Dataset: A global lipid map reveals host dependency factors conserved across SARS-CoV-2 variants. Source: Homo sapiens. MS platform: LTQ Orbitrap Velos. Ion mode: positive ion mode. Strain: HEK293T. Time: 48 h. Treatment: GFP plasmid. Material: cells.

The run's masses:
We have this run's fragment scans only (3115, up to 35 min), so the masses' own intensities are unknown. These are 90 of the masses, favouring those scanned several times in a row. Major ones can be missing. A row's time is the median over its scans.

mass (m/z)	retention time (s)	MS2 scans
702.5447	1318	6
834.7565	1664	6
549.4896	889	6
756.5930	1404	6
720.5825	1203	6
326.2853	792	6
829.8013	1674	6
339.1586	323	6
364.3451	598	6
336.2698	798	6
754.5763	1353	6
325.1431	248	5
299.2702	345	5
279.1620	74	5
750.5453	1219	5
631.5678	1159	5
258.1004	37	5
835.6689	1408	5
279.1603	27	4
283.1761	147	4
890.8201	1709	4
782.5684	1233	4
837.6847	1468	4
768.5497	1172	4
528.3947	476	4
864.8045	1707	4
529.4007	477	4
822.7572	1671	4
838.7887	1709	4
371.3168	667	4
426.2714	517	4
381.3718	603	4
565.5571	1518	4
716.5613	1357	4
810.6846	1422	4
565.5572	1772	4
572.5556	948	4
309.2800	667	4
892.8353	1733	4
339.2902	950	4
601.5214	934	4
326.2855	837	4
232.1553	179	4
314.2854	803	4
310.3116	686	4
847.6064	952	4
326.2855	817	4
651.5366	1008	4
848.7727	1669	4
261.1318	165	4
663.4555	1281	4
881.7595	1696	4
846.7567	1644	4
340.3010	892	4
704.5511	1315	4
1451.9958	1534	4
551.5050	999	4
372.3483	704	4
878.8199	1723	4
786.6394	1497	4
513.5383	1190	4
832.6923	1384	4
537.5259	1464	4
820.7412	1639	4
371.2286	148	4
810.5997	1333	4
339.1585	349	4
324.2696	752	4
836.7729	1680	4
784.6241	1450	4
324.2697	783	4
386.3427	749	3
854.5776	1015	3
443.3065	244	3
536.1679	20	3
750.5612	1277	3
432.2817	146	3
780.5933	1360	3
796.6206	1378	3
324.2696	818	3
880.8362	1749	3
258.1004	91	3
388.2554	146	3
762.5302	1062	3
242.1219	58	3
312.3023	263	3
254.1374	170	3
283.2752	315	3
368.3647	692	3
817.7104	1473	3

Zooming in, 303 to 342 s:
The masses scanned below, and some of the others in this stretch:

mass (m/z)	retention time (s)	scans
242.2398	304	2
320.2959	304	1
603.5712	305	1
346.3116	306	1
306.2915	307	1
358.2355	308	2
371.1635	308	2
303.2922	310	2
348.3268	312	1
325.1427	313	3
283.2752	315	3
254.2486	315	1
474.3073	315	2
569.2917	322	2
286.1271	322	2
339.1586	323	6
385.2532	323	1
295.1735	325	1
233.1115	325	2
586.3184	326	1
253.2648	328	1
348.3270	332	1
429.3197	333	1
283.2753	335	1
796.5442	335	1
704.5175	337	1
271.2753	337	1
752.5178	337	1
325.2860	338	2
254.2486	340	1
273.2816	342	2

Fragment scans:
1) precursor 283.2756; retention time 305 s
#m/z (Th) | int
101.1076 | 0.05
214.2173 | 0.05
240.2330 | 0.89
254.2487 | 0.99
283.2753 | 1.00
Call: C17H35N2O+; most likely C17H34N2O as [M+H]+. No structure assigned. (p = 0.88).
Structure candidates for C17H34N2O [M+H]+, most likely first:
  1-(1,4-diazepan-1-yl)dodecan-1-one, CCCCCCCCCCCC(=O)N1CCCNCC1 0.10
  N-methyl-N-pyrrolidin-3-yldodecanamide, CCCCCCCCCCCC(=O)N(C)C1CCNC1 0.04
  none of these 0.86
Fragment ions:
  101.1076 C5H13N2+
  214.2173 C13H28NO+
  240.2330 C15H30NO+
  254.2487 C16H32NO+
  283.2753 C17H35N2O+ (precursor)

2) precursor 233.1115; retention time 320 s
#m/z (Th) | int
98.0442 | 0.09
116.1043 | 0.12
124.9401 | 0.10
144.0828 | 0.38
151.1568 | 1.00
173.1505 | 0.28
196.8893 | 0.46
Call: Ion formula C13H17N2S+; adduct and structure open. This scan alone may not settle the call. Much of the strong signal is not assigned to this ion.

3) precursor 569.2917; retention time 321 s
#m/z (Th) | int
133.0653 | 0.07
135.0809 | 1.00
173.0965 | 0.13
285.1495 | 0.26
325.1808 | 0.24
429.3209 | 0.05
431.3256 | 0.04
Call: [M+H]+ of C36H40O6; a weak lead is CC(C)(c1ccc(O)cc1)c1ccc(OCC(O)COc2ccc(C(C)(C)c3ccc(OCC4CO4)cc3)cc2)cc1 or something close to it. (p = 0.51). Class: Benzene and substituted derivatives.
Fragment ions:
  133.0653 C9H9O+
  135.0809 C9H11O+
  173.0965 C12H13O+
  285.1495 C18H21O3+
  325.1808 C21H25O3+

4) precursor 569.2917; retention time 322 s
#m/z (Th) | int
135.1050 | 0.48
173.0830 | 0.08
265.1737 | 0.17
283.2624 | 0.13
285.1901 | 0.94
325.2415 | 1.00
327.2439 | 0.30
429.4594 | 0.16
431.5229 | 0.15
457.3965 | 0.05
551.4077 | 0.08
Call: Ion formula probably C36H41O6+. This scan alone may not settle the call. Much of the strong signal is not assigned to this ion.

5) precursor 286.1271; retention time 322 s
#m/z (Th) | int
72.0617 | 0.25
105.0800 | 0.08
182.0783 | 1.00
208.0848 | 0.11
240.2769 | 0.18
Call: Ion formula C17H20NOS+; adduct and structure open. This scan alone may not settle the call. Much of the strong signal is not assigned to this ion.

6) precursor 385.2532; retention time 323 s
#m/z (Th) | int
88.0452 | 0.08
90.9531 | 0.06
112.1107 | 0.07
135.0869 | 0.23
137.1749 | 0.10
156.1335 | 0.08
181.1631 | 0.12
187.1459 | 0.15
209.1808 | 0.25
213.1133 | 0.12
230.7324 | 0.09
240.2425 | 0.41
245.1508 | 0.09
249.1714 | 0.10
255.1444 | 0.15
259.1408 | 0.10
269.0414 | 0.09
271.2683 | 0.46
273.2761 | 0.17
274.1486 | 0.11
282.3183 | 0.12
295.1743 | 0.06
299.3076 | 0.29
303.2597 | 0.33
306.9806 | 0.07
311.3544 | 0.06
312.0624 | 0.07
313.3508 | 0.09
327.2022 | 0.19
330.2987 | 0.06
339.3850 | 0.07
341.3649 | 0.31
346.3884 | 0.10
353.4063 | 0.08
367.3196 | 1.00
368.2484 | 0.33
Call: Ion formula probably C20H37N2O3S+. This scan alone may not settle the call. Much of the strong signal is not assigned to this ion.

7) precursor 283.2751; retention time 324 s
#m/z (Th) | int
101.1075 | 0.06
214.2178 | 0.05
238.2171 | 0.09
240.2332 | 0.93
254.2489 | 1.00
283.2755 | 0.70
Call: C17H35N2O+; most likely C17H34N2O as [M+H]+. No structure assigned. (p = 0.88).
Structure candidates for C17H34N2O [M+H]+, most likely first:
  1-(1,4-diazepan-1-yl)dodecan-1-one, CCCCCCCCCCCC(=O)N1CCCNCC1 0.10
  N-methyl-N-pyrrolidin-3-yldodecanamide, CCCCCCCCCCCC(=O)N(C)C1CCNC1 0.04
  none of these 0.86
Fragment ions:
  101.1075 C5H13N2+
  214.2178 C13H28NO+
  238.2171 C15H28NO+
  240.2332 C15H30NO+
  254.2489 C16H32NO+
  283.2755 C17H35N2O+ (precursor)

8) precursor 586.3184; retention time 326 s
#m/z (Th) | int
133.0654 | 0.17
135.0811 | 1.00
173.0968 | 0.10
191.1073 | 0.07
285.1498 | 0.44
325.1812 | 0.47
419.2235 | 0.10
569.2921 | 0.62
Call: Comes out with scan 3, and together they fit one molecule, C36H40O6, as [M+H]+ there and [M+NH4]+ here. [M+NH4]+ of C36H40O6; a weak lead is CC(C)(c1ccc(O)cc1)c1ccc(OCC(O)COc2ccc(C(C)(C)c3ccc(OCC4CO4)cc3)cc2)cc1 or something close to it. (p = 0.50). Class: Benzene and substituted derivatives.
Structure candidates for C36H40O6 [M+NH4]+, most likely first:
  CC(C)(c1ccc(O)cc1)c1ccc(OCC(O)COc2ccc(C(C)(C)c3ccc(OCC4CO4)cc3)cc2)cc1 0.39
  CC1(C)c2ccc(cc2)OCC(O)COc2ccc(cc2)C(C)(C)c2ccc(cc2)OCC(O)COc2ccc1cc2 0.32
  none of these 0.29
Fragment ions:
  133.0654 C9H9O+
  135.0811 C9H11O+
  173.0968 C12H13O+
  191.1073 C12H15O2+
  285.1498 C18H21O3+
  325.1812 C21H25O3+
  419.2235 C27H31O4+
  569.2921 C36H41O6+

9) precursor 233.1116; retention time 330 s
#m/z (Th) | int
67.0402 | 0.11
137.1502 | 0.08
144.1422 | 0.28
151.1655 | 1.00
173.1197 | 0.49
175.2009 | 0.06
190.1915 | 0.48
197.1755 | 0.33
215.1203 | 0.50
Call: Ion formula C13H17N2S+; adduct and structure open. This scan alone may not settle the call. Much of the strong signal is not assigned to this ion.

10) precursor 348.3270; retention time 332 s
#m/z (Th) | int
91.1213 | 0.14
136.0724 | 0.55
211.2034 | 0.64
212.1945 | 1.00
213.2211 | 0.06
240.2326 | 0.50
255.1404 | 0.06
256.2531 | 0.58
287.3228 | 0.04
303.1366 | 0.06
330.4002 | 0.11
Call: Ion formula probably C23H42NO+. Much of the strong signal is not assigned to this ion.

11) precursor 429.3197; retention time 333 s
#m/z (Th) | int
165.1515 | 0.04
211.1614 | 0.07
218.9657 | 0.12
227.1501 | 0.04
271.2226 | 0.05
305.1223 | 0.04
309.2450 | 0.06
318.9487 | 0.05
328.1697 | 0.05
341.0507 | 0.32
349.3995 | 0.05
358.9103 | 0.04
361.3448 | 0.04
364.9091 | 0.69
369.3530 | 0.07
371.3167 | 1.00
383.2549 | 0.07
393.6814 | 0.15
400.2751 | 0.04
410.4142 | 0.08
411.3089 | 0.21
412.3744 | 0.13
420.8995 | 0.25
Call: Ion formula probably C22H46NaO6+. This ion alone may not settle the call. Much of the strong signal is not assigned to this ion.

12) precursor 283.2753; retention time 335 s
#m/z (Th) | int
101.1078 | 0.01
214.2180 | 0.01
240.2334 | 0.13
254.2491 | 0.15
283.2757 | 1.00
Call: C17H35N2O+; most likely C17H34N2O as [M+H]+. No structure assigned. (p = 0.88).
Structure candidates for C17H34N2O [M+H]+, most likely first:
  1-(1,4-diazepan-1-yl)dodecan-1-one, CCCCCCCCCCCC(=O)N1CCCNCC1 0.10
  N-methyl-N-pyrrolidin-3-yldodecanamide, CCCCCCCCCCCC(=O)N(C)C1CCNC1 0.04
  none of these 0.86
Fragment ions:
  101.1078 C5H13N2+
  214.2180 C13H28NO+
  240.2334 C15H30NO+
  254.2491 C16H32NO+
  283.2757 C17H35N2O+ (precursor)

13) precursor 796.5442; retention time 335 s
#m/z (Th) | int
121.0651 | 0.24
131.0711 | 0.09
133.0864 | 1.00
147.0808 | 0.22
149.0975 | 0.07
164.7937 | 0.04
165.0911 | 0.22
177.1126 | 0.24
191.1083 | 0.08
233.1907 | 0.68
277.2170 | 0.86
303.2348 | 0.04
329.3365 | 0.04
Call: C40H78NO14+; most likely C40H74O14 as [M+NH4]+. No structure assigned. (p = 0.90).
Structure candidates for C40H74O14 [M+NH4]+, most likely first:
  Triton X-100.13, CC(C)(C)CC(C)(C)c1ccc(OCCOCCOCCOCCOCCOCCOCCOCCOCCOCCOCCOCCOCCO)cc1 0.46
  CCCCCCCCc1ccc(OCCOCCOCCOCCOCCOCCOCCOCCOCCOCCOCCOCCOCCO)cc1 0.13
  none of these 0.41
Fragment ions:
  121.0651 C8H9O+
  131.0711 C6H11O3+
  133.0864 C6H13O3+
  147.0808 C10H11O+
  149.0975 C10H13O+
  165.0911 C10H13O2+
  177.1126 C8H17O4+
  191.1083 C12H15O2+
  233.1907 C16H25O+
  277.2170 C18H29O2+

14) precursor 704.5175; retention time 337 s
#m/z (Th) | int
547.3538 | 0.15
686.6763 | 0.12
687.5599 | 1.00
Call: Ion formula C34H74NO13+; adduct and structure open. This scan alone may not settle the call. Much of the strong signal is not assigned to this ion.

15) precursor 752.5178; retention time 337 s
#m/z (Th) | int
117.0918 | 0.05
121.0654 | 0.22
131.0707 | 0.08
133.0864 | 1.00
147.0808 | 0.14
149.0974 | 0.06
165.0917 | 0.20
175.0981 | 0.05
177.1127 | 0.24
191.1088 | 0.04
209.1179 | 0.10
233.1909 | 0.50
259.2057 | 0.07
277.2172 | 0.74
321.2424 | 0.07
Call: [M+NH4]+ of C38H70O13; a weak lead is CC(C)(C)CC(C)(C)c1ccc(OCCOCCOCCOCCOCCOCCOCCOCCOCCOCCOCCOCCO)cc1 or something close to it. (p = 0.51).
Structure candidates for C38H70O13 [M+NH4]+, most likely first:
  CC(C)(C)CC(C)(C)c1ccc(OCCOCCOCCOCCOCCOCCOCCOCCOCCOCCOCCOCCO)cc1 0.42
  CCCCCCCCc1ccc(OCCOCCOCCOCCOCCOCCOCCOCCOCCOCCOCCOCCO)cc1 0.17
  none of these 0.41
Fragment ions:
  117.0918 C6H13O2+
  121.0654 C8H9O+
  131.0707 C6H11O3+
  133.0864 C6H13O3+
  147.0808 C10H11O+
  149.0974 C10H13O+
  165.0917 C10H13O2+
  175.0981 C8H15O4+
  177.1127 C8H17O4+
  209.1179 C12H17O3+
  233.1909 C16H25O+
  259.2057 C18H27O+
  277.2172 C18H29O2+

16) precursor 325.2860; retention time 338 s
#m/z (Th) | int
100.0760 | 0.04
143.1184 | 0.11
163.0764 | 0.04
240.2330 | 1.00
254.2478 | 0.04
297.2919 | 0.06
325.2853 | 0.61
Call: Ion formula C19H37N2O2+; adduct and structure open. (p = 0.98).
Fragment ions:
  100.0760 C5H10NO+
  143.1184 C7H15N2O+
  163.0764 C10H11O2+
  240.2330 C15H30NO+
  254.2478 C16H32NO+
  297.2919 C18H37N2O+
  325.2853 C19H37N2O2+ (precursor)

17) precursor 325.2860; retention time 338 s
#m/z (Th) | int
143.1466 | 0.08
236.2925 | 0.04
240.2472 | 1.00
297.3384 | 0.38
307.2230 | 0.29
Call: Ion formula probably C19H37N2O2+. Much of the strong signal is not assigned to this ion.

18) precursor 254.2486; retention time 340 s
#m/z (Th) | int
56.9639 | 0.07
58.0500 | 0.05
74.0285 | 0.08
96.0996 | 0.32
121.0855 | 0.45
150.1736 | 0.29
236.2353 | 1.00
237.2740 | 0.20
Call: Ion formula probably C16H32NO+. Much of the strong signal is not assigned to this ion.

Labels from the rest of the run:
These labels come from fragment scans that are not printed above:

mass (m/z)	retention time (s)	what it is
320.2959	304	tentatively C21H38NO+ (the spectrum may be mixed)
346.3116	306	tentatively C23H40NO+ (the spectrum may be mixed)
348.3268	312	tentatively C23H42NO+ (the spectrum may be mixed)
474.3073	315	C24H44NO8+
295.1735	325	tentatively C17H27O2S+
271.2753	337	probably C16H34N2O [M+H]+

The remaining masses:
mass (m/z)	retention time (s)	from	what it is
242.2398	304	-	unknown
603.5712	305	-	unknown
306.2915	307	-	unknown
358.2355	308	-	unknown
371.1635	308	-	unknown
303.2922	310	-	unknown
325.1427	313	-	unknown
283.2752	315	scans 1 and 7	probably C17H34N2O [M+H]+
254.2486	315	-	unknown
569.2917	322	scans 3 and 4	tentatively CC(C)(c1ccc(O)cc1)c1ccc(OCC(O)COc2ccc(C(C)(C)c3ccc(OCC4CO4)cc3)cc2)cc1 or an isomer, C36H40O6 [M+H]+, usually a lab contaminant
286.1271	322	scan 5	probably C17H20NOS+ (the spectrum may be mixed)
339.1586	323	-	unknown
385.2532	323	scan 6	tentatively C20H37N2O3S+ (the spectrum may be mixed)
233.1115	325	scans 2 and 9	probably C13H17N2S+ (the spectrum may be mixed)
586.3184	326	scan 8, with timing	probably [M+NH4]+ of the molecule that gives 569.2917 (C36H40O6), usually a lab contaminant
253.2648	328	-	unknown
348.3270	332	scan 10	tentatively C23H42NO+ (the spectrum may be mixed)
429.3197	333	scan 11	tentatively C22H46NaO6+ (the spectrum may be mixed)
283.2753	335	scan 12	probably C17H34N2O [M+H]+
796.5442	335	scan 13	probably C40H74O14 [M+NH4]+
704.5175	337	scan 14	probably C34H74NO13+ (the spectrum may be mixed)
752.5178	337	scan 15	tentatively CC(C)(C)CC(C)(C)c1ccc(OCCOCCOCCOCCOCCOCCOCCOCCOCCOCCOCCOCCO)cc1 or an isomer, C38H70O13 [M+NH4]+, usually a lab contaminant
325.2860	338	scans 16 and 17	C19H37N2O2+
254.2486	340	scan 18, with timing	probably [M+H-NH3]+ of the molecule that gives 271.2753 (C16H34N2O)
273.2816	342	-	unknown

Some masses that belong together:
- At 322 s, 2 masses probably come from one molecule, tentatively CC(C)(c1ccc(O)cc1)c1ccc(OCC(O)COc2ccc(C(C)(C)c3ccc(OCC4CO4)cc3)cc2)cc1 or an isomer (C36H40O6), usually a lab contaminant: 569.2917 [M+H]+ and 586.3184 [M+NH4]+.
- At 337 s, 2 masses probably come from one molecule, C16H34N2O: 271.2753 [M+H]+ and 254.2486 [M+H-NH3]+.